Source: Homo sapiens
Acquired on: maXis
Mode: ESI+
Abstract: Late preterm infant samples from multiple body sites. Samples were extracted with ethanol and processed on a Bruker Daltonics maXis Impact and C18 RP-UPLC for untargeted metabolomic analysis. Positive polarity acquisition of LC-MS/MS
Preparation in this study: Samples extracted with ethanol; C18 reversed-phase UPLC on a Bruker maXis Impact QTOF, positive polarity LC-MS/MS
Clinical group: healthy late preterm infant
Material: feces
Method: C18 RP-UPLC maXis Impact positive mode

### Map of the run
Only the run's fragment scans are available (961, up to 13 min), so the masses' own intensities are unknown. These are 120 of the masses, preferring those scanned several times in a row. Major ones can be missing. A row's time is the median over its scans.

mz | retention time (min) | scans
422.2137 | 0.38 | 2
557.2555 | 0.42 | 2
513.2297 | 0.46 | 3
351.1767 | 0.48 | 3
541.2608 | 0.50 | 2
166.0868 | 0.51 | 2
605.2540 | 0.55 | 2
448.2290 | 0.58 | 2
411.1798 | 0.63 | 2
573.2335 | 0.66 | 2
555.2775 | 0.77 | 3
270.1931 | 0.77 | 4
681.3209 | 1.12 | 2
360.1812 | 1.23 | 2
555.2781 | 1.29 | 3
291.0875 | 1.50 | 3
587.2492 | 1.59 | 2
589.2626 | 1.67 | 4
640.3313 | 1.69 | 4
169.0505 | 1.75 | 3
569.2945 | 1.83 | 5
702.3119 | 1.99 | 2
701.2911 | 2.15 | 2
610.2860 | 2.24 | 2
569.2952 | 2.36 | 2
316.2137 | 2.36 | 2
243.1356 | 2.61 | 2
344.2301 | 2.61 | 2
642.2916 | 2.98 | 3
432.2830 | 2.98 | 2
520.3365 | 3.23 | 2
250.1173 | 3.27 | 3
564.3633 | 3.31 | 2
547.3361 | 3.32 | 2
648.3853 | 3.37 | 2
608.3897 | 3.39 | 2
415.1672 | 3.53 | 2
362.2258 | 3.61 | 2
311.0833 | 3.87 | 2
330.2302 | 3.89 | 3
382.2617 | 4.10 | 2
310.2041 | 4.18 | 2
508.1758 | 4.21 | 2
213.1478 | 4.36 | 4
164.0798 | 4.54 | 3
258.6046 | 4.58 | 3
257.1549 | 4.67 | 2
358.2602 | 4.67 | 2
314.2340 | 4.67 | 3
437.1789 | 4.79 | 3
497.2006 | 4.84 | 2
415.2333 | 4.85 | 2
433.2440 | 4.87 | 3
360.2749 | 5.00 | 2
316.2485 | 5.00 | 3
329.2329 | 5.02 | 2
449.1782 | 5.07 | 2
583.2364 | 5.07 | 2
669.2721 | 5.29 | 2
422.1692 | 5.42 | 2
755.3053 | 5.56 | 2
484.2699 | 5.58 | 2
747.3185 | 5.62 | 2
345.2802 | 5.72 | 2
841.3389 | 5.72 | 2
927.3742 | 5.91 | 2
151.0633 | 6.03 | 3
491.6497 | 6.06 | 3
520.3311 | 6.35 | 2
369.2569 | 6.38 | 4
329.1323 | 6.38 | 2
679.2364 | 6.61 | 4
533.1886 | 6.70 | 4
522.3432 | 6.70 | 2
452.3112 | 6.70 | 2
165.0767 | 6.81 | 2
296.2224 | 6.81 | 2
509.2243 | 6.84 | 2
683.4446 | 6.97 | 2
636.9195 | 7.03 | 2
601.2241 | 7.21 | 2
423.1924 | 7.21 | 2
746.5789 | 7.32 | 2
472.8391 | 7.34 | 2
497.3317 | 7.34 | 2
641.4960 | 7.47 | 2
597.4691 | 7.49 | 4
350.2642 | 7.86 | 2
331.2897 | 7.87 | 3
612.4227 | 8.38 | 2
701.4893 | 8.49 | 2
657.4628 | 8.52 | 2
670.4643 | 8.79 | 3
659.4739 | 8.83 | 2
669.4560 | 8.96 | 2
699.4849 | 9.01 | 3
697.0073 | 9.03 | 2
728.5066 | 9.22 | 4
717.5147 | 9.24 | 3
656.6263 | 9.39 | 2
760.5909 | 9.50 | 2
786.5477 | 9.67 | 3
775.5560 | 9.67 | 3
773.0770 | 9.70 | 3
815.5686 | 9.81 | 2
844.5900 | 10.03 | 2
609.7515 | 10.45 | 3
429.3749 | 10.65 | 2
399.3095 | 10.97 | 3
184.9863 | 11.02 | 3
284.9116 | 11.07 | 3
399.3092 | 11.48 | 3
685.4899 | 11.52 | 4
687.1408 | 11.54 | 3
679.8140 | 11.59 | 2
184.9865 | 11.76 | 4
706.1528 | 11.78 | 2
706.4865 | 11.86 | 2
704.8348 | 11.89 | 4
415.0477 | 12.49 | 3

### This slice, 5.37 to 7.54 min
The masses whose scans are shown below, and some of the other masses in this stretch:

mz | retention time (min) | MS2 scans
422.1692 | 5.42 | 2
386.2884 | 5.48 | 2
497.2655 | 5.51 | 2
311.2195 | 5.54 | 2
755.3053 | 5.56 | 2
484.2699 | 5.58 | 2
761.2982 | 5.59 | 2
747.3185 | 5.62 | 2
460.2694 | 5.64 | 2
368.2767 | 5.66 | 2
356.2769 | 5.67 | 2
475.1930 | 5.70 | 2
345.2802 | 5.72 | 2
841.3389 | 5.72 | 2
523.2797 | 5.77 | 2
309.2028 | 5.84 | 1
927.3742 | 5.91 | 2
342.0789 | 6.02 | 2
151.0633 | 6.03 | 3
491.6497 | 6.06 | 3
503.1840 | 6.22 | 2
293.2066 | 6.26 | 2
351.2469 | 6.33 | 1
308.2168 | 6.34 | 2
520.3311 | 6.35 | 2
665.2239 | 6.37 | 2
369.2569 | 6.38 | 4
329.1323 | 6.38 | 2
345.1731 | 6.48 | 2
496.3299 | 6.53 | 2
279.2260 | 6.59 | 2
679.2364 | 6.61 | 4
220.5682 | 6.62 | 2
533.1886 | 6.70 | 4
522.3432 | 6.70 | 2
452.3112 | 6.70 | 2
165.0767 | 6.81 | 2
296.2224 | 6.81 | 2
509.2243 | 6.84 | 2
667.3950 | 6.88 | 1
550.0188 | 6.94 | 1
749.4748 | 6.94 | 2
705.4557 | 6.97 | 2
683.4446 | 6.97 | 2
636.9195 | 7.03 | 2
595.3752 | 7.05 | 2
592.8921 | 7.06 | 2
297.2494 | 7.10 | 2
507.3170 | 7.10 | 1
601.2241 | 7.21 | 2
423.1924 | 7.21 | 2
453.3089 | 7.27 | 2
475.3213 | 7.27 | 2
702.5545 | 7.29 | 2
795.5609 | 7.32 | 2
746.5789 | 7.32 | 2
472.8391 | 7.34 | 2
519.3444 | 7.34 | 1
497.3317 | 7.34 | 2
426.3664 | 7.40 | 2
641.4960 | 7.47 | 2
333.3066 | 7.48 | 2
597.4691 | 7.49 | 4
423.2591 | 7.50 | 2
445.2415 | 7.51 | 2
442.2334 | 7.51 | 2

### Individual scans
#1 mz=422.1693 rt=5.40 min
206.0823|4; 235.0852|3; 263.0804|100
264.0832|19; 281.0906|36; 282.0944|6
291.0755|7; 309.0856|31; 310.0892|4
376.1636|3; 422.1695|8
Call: Likely formula C23H23N3O5 ([M+H]+, ion C23H24N3O5+).
Ranked candidates for C23H23N3O5 [M+H]+: CC(C)CC(NC(=O)c1cc2c([nH]c3ccccc32)c(-c2ccc(CO)o2)n1)C(=O)O (in silico) (0.11); CCC(C)C(NC(=O)c1cc2c([nH]c3ccccc32)c(-c2ccc(CO)o2)n1)C(=O)O (in silico) (0.08); not listed (0.81)

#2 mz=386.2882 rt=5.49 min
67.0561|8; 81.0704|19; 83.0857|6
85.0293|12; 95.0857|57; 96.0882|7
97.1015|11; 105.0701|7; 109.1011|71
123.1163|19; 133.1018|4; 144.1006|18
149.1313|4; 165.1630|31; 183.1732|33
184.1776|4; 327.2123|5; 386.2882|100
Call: The ion is C21H40NO5+.

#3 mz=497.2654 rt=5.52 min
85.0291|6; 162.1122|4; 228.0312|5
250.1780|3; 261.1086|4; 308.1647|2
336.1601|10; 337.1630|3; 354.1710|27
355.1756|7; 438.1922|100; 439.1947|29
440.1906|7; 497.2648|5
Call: Mass differences fit C3H9N to 438.1922. Ranked ion formulas (unconfirmed): C28H37N2O6+, score 0.09.

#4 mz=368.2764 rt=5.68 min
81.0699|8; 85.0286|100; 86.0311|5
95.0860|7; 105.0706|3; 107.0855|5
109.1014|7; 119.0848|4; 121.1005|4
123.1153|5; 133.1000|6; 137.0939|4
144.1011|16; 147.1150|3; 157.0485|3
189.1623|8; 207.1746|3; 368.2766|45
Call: Fragments: 144.1011 C7H14NO2+, 109.1014 C8H13+, 85.0286 C4H5O2+, 81.0699 C6H9+. The ion is C21H38NO4+.

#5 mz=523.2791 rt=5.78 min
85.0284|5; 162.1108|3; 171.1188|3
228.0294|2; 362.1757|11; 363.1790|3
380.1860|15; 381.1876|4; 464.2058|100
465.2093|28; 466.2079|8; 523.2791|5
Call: Ion formula probably C26H45NaO7P+. This ion alone may not settle the call. Much of the strong signal is not assigned to this ion.

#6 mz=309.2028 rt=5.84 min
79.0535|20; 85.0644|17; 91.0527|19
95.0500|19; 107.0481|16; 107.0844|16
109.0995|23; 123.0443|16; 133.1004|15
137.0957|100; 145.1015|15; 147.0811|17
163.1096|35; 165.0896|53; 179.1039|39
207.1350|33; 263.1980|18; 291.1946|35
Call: Mass differences fit H2O to 291.1946, CH2O2 to 263.1980. Ion formula probably C18H29O4+. A better scan would help confirm this.

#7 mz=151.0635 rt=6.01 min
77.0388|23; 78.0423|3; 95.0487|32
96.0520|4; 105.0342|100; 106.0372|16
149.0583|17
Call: Likely formula C6H6N4O ([M+H]+, ion C6H7N4O+). A better scan would help confirm this.

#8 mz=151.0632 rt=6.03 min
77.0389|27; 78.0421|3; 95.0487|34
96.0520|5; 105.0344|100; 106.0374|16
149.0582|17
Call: Likely formula C6H6N4O ([M+H]+, ion C6H7N4O+).

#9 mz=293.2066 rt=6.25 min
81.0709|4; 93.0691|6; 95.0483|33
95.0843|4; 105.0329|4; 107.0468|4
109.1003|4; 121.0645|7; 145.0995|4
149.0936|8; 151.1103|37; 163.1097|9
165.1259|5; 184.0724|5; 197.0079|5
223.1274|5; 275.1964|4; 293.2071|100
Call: Mass differences fit H2O to 275.1964. Ranked ion formulas (unconfirmed): C13H29N2O5+, score 0.78. The first would be C13H28N2O5 as [M+H]+. If C13H29N2O5+: fragment formulas: 151.1103 C5H15N2O3+, 95.0483 C6H7O+.

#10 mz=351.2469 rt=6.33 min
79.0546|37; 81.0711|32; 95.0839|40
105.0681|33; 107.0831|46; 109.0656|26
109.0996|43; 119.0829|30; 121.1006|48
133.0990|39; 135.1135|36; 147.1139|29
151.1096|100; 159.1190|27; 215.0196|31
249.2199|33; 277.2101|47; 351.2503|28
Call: Small ions: 81.0711 C6H9+.

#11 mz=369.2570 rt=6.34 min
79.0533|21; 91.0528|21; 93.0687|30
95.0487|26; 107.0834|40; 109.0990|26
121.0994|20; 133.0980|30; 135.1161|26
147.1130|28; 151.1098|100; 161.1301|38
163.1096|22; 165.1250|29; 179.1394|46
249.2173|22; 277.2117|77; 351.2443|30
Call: Unknown.

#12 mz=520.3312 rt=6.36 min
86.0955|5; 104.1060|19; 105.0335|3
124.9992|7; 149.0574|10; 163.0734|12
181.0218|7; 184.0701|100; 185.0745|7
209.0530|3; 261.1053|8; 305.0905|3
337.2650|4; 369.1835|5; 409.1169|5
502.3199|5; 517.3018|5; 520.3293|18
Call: Small ions: 104.1060 C5H14NO+, 86.0955 C5H12N+. Often a marker: 104.1060 (choline); isomers are possible.

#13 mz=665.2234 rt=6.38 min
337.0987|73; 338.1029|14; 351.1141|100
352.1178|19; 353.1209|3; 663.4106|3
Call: Ranked ion formulas (unconfirmed): C35H37O13+, score 0.12.

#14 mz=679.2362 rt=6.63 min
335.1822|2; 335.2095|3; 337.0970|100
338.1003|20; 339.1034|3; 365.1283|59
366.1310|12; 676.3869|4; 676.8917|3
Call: Ranked ion formulas (unconfirmed): C36H39O13+, score 0.12; C43H35O8+, score 0.09.

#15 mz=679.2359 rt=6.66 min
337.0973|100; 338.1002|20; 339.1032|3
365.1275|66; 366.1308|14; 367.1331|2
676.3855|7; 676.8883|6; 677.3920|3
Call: Ranked ion formulas (unconfirmed): C43H35O8+, score 0.11.

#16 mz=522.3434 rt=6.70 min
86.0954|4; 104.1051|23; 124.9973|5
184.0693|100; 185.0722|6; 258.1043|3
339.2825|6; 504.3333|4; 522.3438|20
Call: Level 4: C28H42F3N5O | [M+H]+.

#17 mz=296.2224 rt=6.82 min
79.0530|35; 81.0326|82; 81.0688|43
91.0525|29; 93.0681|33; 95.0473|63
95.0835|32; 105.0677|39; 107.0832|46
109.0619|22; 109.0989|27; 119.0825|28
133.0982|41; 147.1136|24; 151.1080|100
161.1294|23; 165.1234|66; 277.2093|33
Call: The ion is C17H30NO3+. A better scan would help confirm this. Much of the strong signal is not assigned to this ion.

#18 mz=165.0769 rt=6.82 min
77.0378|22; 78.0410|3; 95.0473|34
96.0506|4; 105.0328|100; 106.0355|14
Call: Ranked ion formulas (unconfirmed): C7H9N4O+, score 0.82.

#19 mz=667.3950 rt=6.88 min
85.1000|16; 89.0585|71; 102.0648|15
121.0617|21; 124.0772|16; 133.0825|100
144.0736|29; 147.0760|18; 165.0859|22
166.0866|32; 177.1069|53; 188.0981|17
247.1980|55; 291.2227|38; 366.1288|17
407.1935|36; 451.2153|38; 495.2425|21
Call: Small ions: 147.0760 C5H11N2O3+, 89.0585 C4H9O2+, 85.1000 C6H13+. Often a marker: 89.0585 (polyethylene glycol unit); isomers are possible.

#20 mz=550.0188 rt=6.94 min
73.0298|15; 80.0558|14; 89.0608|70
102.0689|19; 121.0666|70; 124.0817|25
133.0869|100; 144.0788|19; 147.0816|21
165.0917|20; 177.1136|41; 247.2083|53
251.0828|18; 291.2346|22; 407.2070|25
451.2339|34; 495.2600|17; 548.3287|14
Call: Small ions: 89.0608 C4H9O2+, 73.0298 C3H5O2+. Often a marker: 89.0608 (polyethylene glycol unit); isomers are possible.

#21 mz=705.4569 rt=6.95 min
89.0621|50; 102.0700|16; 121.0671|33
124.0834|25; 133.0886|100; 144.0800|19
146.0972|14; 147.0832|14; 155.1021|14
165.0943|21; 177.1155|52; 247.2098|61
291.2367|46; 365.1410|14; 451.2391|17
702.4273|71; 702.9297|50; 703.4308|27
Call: Small ions: 89.0621 C4H9O2+. Often a marker: 89.0621 (polyethylene glycol unit); isomers are possible.

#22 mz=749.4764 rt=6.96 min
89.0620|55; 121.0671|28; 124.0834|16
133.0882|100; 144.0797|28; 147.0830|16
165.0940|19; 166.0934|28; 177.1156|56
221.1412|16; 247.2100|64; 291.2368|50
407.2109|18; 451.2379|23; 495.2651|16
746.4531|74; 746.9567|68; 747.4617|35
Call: Small ions: 89.0620 C4H9O2+. Often a marker: 89.0620 (polyethylene glycol unit); isomers are possible.

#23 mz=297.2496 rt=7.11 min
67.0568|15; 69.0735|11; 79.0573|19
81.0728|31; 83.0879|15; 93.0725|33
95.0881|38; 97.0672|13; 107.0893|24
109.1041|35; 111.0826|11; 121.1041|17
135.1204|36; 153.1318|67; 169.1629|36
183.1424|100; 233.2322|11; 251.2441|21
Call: Mass differences fit CH2O2 to 251.2441. Small ions: 97.0672 C6H9O+, 95.0881 C7H11+, 83.0879 C6H11+.

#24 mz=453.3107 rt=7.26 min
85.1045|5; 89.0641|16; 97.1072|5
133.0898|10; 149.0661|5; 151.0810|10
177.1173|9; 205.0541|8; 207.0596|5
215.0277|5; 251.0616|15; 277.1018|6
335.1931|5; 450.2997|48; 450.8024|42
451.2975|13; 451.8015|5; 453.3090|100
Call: Unknown.

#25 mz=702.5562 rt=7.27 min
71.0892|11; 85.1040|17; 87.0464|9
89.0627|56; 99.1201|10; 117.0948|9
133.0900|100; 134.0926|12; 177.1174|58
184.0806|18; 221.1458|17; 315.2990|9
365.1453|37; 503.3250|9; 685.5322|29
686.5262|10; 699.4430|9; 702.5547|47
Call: Mass differences fit NH3 to 685.5322. Small ions: 87.0464 C4H7O2+.

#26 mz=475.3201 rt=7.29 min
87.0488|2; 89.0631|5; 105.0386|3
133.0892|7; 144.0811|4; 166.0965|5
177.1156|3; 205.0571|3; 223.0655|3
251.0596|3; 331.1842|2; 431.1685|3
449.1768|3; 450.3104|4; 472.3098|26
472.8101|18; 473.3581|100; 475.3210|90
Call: Ion formula probably C27H43N2O5+. This spectrum alone may not be enough to confirm it. Much of the strong signal is not assigned to this ion.

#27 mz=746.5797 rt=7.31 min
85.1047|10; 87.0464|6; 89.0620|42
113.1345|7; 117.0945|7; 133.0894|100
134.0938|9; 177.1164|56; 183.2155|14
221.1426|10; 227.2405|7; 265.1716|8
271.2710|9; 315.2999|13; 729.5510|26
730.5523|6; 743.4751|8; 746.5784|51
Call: Small ions: 113.1345 C8H17+, 89.0620 C4H9O2+, 87.0464 C4H7O2+. Often a marker: 89.0620 (polyethylene glycol unit); isomers are possible.

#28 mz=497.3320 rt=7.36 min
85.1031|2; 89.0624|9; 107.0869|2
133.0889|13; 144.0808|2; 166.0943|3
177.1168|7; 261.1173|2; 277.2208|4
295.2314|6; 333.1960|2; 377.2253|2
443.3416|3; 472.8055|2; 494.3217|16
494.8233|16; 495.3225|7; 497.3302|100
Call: Small ions: 107.0869 C8H11+, 85.1031 C6H13+.

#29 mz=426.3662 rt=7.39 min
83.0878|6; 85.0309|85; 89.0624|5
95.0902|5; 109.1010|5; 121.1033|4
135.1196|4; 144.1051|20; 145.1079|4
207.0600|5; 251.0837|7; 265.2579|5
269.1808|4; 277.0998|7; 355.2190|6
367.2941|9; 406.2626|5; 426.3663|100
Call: Mass differences fit C3H9N to 367.2941. Small ions: 121.1033 C9H13+, 85.0309 C4H5O2+, 83.0878 C6H11+.

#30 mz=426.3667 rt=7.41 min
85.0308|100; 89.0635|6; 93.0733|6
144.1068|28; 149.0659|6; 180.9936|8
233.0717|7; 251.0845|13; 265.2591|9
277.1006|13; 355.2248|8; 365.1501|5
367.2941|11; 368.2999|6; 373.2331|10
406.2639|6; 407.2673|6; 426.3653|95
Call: Mass differences fit C3H9N to 367.2941. Small ions: 85.0308 C4H5O2+.

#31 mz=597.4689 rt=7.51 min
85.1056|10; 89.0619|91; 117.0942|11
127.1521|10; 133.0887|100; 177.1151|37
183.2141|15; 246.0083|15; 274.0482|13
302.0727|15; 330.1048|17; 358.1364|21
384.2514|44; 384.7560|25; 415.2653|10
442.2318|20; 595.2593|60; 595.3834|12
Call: Small ions: 89.0619 C4H9O2+. Often a marker: 89.0619 (polyethylene glycol unit); isomers are possible.

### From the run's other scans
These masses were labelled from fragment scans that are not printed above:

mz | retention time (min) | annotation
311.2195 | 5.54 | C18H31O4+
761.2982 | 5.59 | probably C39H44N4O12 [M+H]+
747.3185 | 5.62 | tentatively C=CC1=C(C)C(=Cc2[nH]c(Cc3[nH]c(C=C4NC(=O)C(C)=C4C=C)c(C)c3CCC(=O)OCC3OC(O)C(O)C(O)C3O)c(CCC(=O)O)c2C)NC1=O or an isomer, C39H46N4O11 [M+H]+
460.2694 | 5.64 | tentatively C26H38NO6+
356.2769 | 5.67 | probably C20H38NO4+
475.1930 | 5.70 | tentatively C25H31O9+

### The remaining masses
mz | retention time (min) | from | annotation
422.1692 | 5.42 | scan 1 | probably C23H23N3O5 [M+H]+
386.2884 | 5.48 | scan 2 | C21H40NO5+
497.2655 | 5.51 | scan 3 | unknown
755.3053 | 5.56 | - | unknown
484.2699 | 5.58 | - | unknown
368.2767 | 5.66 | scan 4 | C21H38NO4+
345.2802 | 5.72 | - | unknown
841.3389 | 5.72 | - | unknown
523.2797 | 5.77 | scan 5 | tentatively C26H45NaO7P+ (the spectrum may be mixed)
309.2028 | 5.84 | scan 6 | tentatively C18H29O4+
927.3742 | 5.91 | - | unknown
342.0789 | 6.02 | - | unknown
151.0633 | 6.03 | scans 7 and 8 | probably C6H6N4O [M+H]+
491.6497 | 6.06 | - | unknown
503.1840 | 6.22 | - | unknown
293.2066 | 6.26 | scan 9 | unknown
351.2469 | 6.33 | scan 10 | unknown
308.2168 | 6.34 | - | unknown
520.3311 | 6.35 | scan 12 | unknown
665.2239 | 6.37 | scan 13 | unknown
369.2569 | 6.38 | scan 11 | unknown
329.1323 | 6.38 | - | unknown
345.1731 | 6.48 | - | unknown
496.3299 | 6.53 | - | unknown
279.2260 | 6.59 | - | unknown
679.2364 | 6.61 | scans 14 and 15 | unknown
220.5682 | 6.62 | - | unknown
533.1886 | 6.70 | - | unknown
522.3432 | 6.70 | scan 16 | probably C28H42F3N5O [M+H]+
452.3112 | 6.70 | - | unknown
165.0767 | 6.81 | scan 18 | unknown
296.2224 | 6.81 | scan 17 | probably C17H30NO3+ (the spectrum may be mixed)
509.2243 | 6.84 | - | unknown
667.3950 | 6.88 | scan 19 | unknown
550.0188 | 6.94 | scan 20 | unknown
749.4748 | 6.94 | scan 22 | unknown
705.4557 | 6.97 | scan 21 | unknown
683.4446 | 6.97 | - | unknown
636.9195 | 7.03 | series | likely an ethoxylated polymer, one of a series 44.026 Da apart in neutral mass
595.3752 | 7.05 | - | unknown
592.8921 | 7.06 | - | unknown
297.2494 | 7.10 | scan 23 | unknown
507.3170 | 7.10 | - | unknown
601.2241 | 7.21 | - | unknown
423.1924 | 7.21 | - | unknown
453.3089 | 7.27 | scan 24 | unknown
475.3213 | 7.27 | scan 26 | tentatively C27H43N2O5+ (the spectrum may be mixed)
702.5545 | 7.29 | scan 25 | unknown
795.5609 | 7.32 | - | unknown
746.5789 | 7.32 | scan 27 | unknown
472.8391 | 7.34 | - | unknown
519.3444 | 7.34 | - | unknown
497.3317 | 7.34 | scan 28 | unknown
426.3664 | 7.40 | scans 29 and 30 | unknown
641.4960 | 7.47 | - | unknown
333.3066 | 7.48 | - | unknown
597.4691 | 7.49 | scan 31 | unknown
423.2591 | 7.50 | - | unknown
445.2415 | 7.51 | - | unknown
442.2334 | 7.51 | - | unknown